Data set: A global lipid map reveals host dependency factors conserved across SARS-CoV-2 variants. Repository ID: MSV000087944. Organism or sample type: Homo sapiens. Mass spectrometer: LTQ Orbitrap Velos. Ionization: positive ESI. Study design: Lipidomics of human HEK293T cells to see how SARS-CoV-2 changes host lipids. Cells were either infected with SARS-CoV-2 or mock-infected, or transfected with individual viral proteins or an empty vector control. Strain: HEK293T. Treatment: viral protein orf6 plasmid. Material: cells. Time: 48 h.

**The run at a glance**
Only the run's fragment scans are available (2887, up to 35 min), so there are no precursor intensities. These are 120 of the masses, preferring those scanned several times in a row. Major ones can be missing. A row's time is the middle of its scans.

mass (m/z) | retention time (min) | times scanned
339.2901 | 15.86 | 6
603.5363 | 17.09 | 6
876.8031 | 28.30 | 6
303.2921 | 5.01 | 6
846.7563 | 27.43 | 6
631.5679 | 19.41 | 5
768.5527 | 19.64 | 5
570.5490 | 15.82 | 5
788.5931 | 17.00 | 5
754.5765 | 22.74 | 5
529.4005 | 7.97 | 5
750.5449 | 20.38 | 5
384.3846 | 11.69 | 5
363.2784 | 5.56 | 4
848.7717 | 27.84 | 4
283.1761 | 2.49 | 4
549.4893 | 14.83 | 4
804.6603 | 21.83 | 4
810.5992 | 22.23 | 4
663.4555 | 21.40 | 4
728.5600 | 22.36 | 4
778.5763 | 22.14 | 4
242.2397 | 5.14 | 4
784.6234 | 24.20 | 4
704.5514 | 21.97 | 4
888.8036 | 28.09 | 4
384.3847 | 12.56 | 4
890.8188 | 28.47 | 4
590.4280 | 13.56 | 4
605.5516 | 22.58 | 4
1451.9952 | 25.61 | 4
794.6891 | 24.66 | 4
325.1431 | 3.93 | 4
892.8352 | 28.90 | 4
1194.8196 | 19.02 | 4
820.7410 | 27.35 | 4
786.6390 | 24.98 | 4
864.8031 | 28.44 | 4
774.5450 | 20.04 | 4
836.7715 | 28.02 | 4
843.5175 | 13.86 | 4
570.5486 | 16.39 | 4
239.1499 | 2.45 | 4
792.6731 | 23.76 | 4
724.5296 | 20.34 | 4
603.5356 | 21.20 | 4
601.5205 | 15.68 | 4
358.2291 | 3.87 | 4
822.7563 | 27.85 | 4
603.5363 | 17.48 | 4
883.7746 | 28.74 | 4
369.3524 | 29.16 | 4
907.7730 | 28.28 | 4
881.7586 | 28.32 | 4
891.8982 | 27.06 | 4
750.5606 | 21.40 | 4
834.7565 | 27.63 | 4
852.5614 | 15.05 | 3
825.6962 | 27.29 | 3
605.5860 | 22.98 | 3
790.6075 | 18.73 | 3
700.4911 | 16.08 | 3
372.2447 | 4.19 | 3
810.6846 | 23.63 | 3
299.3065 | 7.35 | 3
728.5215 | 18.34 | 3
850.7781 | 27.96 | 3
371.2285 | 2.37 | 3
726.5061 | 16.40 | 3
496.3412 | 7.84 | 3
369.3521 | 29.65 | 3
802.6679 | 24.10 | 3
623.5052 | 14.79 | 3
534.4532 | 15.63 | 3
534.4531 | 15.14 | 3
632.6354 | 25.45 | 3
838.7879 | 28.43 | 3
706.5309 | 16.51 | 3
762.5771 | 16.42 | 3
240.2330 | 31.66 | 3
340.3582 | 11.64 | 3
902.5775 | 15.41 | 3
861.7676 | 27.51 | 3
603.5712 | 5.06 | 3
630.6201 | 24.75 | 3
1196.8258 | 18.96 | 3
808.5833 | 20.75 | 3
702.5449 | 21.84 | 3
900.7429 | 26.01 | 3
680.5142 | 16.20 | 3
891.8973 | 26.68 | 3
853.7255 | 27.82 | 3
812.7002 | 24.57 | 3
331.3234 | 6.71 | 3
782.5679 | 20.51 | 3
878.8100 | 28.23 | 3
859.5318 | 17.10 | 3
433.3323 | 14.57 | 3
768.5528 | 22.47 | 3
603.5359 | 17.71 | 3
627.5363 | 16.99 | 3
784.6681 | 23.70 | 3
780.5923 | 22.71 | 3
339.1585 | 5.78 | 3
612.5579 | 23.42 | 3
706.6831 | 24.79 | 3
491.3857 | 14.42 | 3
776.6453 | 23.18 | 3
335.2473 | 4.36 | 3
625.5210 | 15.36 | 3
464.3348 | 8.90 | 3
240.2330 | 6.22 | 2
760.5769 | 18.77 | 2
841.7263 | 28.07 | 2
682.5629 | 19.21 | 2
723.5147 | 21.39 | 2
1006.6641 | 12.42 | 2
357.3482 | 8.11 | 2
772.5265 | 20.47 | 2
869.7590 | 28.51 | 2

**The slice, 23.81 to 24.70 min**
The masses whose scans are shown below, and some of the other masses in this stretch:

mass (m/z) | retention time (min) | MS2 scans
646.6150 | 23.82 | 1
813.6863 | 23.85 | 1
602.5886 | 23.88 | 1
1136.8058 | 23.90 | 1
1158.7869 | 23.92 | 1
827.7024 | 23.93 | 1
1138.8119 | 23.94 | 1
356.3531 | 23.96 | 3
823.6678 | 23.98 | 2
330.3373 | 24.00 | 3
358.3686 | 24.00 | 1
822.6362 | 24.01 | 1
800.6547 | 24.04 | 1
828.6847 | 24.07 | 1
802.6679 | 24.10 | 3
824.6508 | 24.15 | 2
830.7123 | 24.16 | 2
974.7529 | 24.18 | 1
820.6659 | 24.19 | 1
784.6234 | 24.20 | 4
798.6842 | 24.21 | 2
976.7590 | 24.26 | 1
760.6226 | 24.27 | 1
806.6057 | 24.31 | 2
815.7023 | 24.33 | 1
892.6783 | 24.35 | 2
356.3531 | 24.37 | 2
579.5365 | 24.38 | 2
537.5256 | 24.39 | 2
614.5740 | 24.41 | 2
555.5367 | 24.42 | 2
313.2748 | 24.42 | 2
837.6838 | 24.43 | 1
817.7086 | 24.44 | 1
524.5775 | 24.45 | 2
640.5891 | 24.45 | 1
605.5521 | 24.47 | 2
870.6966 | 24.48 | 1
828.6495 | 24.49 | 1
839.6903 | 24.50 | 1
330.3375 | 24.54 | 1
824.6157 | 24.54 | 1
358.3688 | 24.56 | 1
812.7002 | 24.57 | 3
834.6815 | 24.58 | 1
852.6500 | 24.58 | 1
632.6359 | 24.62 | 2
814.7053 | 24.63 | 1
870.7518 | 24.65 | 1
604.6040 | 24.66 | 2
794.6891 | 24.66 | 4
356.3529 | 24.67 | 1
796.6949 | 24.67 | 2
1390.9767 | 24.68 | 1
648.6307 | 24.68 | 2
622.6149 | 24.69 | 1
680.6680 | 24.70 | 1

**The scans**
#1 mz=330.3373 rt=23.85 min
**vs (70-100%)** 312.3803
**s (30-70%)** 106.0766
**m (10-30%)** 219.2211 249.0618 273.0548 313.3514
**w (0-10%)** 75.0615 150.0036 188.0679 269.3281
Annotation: Tentative composition C20H44NO2+. Much of the strong signal is not assigned to this ion.

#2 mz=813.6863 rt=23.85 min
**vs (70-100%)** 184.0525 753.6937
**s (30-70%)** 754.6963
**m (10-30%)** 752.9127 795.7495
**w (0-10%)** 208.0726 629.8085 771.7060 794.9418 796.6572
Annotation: Tentative composition C47H94N2O6P+. This scan alone may not settle the call.

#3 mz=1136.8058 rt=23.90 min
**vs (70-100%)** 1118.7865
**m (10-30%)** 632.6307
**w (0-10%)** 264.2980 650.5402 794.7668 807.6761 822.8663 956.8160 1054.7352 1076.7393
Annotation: Tentative composition C60H114NO18+.

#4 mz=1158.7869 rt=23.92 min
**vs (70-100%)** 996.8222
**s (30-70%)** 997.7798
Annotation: Tentative composition C60H113NNaO18+. This ion alone may not settle the call. Confidence 0.69.
Peak assignments:
  997.7798 C54H109O15+

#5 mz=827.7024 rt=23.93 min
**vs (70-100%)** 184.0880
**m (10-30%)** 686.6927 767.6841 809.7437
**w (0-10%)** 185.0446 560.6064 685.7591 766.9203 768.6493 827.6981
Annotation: Tentatively the lipid SM 43:2;O2 (C48H95N2O6P, [M+H]+). This scan alone may not settle the call. Confidence 0.68.
Peak assignments:
  827.6981 precursor
  767.6841 C46H92N2O4P+
  184.0880 C13H12O+•

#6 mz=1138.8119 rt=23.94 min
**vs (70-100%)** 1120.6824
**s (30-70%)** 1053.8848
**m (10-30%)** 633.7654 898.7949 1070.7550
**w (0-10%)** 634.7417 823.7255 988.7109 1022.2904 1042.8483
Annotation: Tentative composition C60H114NO18+. What was isolated is the M+2 isotope of that ion.

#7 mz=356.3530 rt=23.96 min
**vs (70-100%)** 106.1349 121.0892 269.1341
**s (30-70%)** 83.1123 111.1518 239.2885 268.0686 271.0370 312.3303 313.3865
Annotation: Tentative composition C22H46NO2+. Much of the strong signal is not assigned to this ion.

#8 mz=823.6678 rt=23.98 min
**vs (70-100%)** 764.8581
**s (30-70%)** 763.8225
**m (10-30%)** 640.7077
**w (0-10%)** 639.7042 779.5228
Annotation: Ion formula C46H93N2NaO6P+; adduct and structure open. This scan alone may not settle the call. Much of the strong signal is not assigned to this ion.

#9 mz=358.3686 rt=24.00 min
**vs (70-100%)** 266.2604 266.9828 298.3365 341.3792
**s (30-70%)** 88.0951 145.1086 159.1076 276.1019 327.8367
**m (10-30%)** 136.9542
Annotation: Tentative composition C22H48NO2+.

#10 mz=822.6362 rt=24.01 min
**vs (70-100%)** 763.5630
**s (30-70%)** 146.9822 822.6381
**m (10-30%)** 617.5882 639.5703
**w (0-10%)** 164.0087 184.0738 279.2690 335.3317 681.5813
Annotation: Ion C46H90NNaO7P+, likely [M+Na]+ of C46H90NO7P; structure open. Confidence 0.74. Likely class: Glycerophospholipids.
Peak assignments:
  822.6381 precursor
  763.5630 C43H81NaO7P+
  335.3317 C23H43O+
  146.9822 C2H5NaO4P+

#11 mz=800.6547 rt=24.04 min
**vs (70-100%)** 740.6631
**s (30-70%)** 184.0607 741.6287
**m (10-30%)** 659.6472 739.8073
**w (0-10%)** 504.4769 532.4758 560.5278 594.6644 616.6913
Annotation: Appears at about the same time as scan 10, and the two masses fit one molecule, C46H90NO7P, as [M+Na]+ there and [M+H]+ here. The ion is then C46H91NO7P+.

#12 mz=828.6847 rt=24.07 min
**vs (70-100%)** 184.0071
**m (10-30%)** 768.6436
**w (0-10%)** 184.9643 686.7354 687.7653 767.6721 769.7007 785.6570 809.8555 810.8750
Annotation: Tentative composition C48H95NO7P+. This scan alone may not settle the call. Confidence 0.80.

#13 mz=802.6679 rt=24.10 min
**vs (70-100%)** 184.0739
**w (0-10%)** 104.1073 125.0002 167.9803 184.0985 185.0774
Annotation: [M+H]+ of PC O-38:1, C46H92NO7P (rule-based lipid annotation).
Peak assignments:
  184.0739 C5H15NO4P+

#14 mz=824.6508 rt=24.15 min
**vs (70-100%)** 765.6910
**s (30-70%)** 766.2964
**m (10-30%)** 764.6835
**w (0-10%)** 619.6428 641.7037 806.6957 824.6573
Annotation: Elutes with scan 13, and the two masses fit one molecule, C46H92NO7P, as [M+H]+ there and [M+Na]+ here. The ion is then C46H92NNaO7P+.

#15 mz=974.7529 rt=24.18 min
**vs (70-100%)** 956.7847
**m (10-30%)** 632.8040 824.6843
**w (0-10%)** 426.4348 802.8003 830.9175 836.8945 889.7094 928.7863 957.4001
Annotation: Tentative composition C54H104NO13+. This scan alone may not settle the call. Much of the strong signal is not assigned to this ion.

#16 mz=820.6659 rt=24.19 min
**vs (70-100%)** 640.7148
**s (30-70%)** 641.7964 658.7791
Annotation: Tentative composition C47H91NNaO8+. This ion alone may not settle the call.

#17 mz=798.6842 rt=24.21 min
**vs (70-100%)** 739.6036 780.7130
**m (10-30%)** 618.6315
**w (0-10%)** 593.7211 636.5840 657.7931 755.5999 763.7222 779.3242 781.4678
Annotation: Tentative composition C47H92NO8+.

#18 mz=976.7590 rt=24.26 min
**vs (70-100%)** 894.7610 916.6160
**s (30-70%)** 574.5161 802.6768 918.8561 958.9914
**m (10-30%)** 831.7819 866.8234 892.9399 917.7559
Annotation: Tentative composition C54H104NO13+. What was isolated is the M+2 isotope of that ion.

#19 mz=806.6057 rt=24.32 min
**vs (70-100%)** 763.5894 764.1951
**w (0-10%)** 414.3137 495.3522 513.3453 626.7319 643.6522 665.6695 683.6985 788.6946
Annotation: Tentative composition C45H86NNaO7P+. This ion alone may not settle the call.

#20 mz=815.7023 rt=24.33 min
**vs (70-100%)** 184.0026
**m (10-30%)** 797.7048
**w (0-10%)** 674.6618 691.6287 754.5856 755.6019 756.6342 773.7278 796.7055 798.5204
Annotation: Tentative composition C47H96N2O6P+.

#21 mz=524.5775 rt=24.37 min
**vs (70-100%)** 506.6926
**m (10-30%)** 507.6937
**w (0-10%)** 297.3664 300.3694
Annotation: Tentative composition C35H74NO+. This scan alone may not settle the call.

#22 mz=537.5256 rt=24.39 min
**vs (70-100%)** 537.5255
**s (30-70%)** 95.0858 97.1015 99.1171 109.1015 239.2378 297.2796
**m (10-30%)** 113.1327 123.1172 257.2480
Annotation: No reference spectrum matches. Candidate ion formulas, none certain: C35H69O3+, score 0.87. Top candidate: [M+H]+ of C35H68O3. Under C35H69O3+: fragment formulas: 297.2796 C19H37O2+, 257.2480 C16H33O2+, 239.2378 C16H31O+, 123.1172 C9H15+, 113.1327 C8H17+, 109.1015 C8H13+, 99.1171 C7H15+, 97.1015 C7H13+, 95.0858 C7H11+.

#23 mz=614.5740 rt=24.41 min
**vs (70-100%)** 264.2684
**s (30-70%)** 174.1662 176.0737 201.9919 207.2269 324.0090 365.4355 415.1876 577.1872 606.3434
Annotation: Tentative composition C37H76NO5+.

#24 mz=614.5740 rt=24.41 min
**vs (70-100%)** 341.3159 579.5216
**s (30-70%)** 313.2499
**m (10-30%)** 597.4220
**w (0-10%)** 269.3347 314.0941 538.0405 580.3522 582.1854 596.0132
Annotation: Tentative composition C37H76NO5+. This scan alone may not settle the call.

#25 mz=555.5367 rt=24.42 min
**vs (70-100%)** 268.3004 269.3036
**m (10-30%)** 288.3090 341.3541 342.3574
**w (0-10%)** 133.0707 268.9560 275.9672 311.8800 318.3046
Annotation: Tentative composition C35H71O4+. This ion alone may not settle the call. Much of the strong signal is not assigned to this ion.

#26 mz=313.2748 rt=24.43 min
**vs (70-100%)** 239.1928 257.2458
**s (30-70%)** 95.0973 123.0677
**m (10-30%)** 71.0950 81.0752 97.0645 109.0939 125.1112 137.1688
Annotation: Ion formula C19H37O3+; adduct and structure open. This scan alone may not settle the call. Much of the strong signal is not assigned to this ion.

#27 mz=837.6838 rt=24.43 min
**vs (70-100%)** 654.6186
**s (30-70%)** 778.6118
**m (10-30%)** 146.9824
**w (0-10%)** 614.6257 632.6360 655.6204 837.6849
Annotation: Probably SM 42:1;O2, C47H95N2O6P, as [M+Na]+. Confidence 0.83.
Peak assignments:
  837.6849 precursor
  778.6118 C44H86NNaO6P+
  146.9824 C2H5NaO4P+

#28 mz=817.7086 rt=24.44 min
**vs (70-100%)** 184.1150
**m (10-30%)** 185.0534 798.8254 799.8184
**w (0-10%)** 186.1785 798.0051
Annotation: Tentative composition C47H96N2O6P+. What was isolated is the M+2 isotope of that ion.

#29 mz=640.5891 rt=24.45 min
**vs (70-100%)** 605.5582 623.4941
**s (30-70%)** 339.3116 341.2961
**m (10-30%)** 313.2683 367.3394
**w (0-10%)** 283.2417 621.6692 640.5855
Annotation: Ion formula C39H78NO5+; adduct and structure open.

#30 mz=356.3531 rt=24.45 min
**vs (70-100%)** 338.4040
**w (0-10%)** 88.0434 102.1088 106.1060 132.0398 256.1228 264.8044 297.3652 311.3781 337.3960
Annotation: Ion formula C22H46NO2+; adduct and structure open. This scan alone may not settle the call. Much of the strong signal is not assigned to this ion.

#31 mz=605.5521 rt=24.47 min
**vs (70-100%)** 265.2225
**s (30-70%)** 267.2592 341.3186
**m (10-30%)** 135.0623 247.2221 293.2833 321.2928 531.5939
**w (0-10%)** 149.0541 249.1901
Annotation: Tentative composition C39H73O4+. Much of the strong signal is not assigned to this ion.

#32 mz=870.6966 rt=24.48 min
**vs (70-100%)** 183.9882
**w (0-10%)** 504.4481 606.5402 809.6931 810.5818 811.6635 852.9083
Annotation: Tentative composition C50H97NO8P+.

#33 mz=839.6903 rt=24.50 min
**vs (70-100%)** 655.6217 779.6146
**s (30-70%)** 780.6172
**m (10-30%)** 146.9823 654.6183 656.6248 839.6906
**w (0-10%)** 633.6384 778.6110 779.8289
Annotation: Tentative composition C47H95N2NaO6P+. What was isolated is the M+2 isotope of that ion.

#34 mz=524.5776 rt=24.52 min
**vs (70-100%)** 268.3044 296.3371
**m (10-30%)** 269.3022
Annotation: Tentative composition C35H74NO+. This scan alone may not settle the call.

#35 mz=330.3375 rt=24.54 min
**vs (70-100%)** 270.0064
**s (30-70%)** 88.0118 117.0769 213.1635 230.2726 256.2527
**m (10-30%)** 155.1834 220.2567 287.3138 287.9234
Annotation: Tentative composition C20H44NO2+. Much of the strong signal is not assigned to this ion.

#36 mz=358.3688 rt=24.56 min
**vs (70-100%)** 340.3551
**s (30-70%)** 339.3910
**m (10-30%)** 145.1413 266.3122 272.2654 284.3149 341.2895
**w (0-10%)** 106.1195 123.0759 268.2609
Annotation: Tentative composition C22H48NO2+.

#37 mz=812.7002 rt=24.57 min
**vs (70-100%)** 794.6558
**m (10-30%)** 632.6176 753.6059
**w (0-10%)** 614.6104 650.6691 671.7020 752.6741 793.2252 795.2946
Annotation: Ion formula C48H94NO8+; adduct and structure open. This scan alone may not settle the call.

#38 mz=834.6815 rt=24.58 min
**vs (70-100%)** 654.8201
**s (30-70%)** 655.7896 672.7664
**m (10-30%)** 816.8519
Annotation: Ion formula C48H93NNaO8+; adduct and structure open. This ion alone may not settle the call.

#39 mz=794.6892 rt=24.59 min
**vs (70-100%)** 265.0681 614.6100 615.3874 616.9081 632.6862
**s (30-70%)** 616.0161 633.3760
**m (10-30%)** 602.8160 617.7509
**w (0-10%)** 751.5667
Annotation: Ion formula C48H92NO7+; adduct and structure open. This scan alone may not settle the call. Much of the strong signal is not assigned to this ion.

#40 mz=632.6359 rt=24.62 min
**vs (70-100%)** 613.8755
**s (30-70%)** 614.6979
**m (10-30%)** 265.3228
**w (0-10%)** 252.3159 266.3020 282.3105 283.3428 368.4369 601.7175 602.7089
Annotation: Ion formula C42H82NO2+; adduct and structure open. This scan alone may not settle the call. Much of the strong signal is not assigned to this ion.

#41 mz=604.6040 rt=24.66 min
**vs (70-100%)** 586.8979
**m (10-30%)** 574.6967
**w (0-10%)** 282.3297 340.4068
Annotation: Ion formula C40H78NO2+; adduct and structure open. This scan alone may not settle the call. Much of the strong signal is not assigned to this ion.

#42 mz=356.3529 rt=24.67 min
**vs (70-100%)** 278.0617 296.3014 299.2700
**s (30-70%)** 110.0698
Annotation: Ion formula C22H46NO2+; adduct and structure open.

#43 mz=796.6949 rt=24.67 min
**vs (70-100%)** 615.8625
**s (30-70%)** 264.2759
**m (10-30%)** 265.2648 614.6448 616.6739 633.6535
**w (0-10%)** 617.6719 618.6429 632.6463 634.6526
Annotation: Ion formula C48H92NO7+; adduct and structure open. What was isolated is the M+2 isotope of that ion.

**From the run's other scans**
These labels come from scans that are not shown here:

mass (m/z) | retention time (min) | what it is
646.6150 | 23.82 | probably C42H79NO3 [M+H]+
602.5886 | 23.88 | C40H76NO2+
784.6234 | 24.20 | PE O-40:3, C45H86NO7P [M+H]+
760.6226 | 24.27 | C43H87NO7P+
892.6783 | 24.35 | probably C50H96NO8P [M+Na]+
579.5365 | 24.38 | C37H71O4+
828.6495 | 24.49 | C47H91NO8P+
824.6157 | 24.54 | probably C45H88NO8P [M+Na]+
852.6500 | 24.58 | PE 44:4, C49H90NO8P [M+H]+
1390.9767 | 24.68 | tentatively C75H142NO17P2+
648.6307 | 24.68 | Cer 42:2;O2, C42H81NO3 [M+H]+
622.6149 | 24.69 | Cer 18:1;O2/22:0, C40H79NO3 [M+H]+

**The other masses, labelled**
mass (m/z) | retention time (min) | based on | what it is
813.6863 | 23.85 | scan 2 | tentatively C47H94N2O6P+
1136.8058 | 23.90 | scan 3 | tentatively C60H114NO18+
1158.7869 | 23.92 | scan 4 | tentatively C60H113NNaO18+
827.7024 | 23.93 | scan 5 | tentatively SM 43:2;O2, C48H95N2O6P [M+H]+
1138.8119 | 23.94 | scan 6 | perhaps an isotope peak of C60H114NO18+
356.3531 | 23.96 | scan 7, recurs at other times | tentatively C22H46NO2+ (the spectrum may be mixed) (perhaps background, or a peak's tail)
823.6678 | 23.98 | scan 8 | probably C46H93N2NaO6P+ (the spectrum may be mixed)
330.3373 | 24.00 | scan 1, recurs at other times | tentatively C20H44NO2+ (the spectrum may be mixed) (perhaps background, or a peak's tail)
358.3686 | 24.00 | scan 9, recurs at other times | tentatively C22H48NO2+ (perhaps background, or a peak's tail)
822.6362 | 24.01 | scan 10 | probably C46H90NO7P [M+Na]+
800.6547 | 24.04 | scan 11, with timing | probably [M+H]+ of the molecule that gives 822.6362 (C46H90NO7P)
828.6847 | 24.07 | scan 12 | tentatively C48H95NO7P+
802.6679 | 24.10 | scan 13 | PC O-38:1, C46H92NO7P [M+H]+
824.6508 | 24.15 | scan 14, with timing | probably [M+Na]+ of the molecule that gives 802.6679 (PC O-38:1)
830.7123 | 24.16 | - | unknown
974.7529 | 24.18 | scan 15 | tentatively C54H104NO13+ (the spectrum may be mixed)
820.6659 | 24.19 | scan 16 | tentatively C47H91NNaO8+
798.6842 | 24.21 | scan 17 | tentatively C47H92NO8+
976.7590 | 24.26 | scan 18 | perhaps an isotope peak of C54H104NO13+
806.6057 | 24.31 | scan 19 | tentatively C45H86NNaO7P+
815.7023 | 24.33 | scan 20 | tentatively C47H96N2O6P+
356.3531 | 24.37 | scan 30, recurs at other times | probably C22H46NO2+ (the spectrum may be mixed) (perhaps background, or a peak's tail)
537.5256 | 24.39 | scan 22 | unknown
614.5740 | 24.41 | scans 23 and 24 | tentatively C37H76NO5+
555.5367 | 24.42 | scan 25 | tentatively C35H71O4+ (the spectrum may be mixed)
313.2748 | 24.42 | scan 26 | probably C19H37O3+ (the spectrum may be mixed)
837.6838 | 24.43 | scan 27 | likely SM 42:1;O2, C47H95N2O6P [M+Na]+
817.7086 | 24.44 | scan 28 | perhaps an isotope peak of C47H96N2O6P+
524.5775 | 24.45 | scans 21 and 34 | tentatively C35H74NO+
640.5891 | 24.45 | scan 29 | probably C39H78NO5+
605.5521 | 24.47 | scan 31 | tentatively C39H73O4+ (the spectrum may be mixed)
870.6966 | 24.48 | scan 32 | tentatively C50H97NO8P+
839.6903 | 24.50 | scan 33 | perhaps an isotope peak of C47H95N2NaO6P+
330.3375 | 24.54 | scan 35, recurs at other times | tentatively C20H44NO2+ (the spectrum may be mixed) (perhaps background, or a peak's tail)
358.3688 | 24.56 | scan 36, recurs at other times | tentatively C22H48NO2+ (perhaps background, or a peak's tail)
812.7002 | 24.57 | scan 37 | probably C48H94NO8+
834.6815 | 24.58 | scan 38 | probably C48H93NNaO8+
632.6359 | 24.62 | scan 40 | probably C42H82NO2+ (the spectrum may be mixed)
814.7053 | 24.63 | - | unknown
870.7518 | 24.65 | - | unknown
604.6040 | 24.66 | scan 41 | probably C40H78NO2+ (the spectrum may be mixed)
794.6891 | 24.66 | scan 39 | probably C48H92NO7+ (the spectrum may be mixed)
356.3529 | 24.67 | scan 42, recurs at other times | probably C22H46NO2+ (perhaps background, or a peak's tail)
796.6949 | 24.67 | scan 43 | perhaps an isotope peak of C48H92NO7+
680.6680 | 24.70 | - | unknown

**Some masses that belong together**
- At 24.01 min, 2 masses probably come from one molecule, C46H90NO7P: 822.6362 [M+Na]+ and 800.6547 [M+H]+.
- At 24.10 min, 2 masses probably come from one molecule, PC O-38:1 (C46H92NO7P): 802.6679 [M+H]+ and 824.6508 [M+Na]+.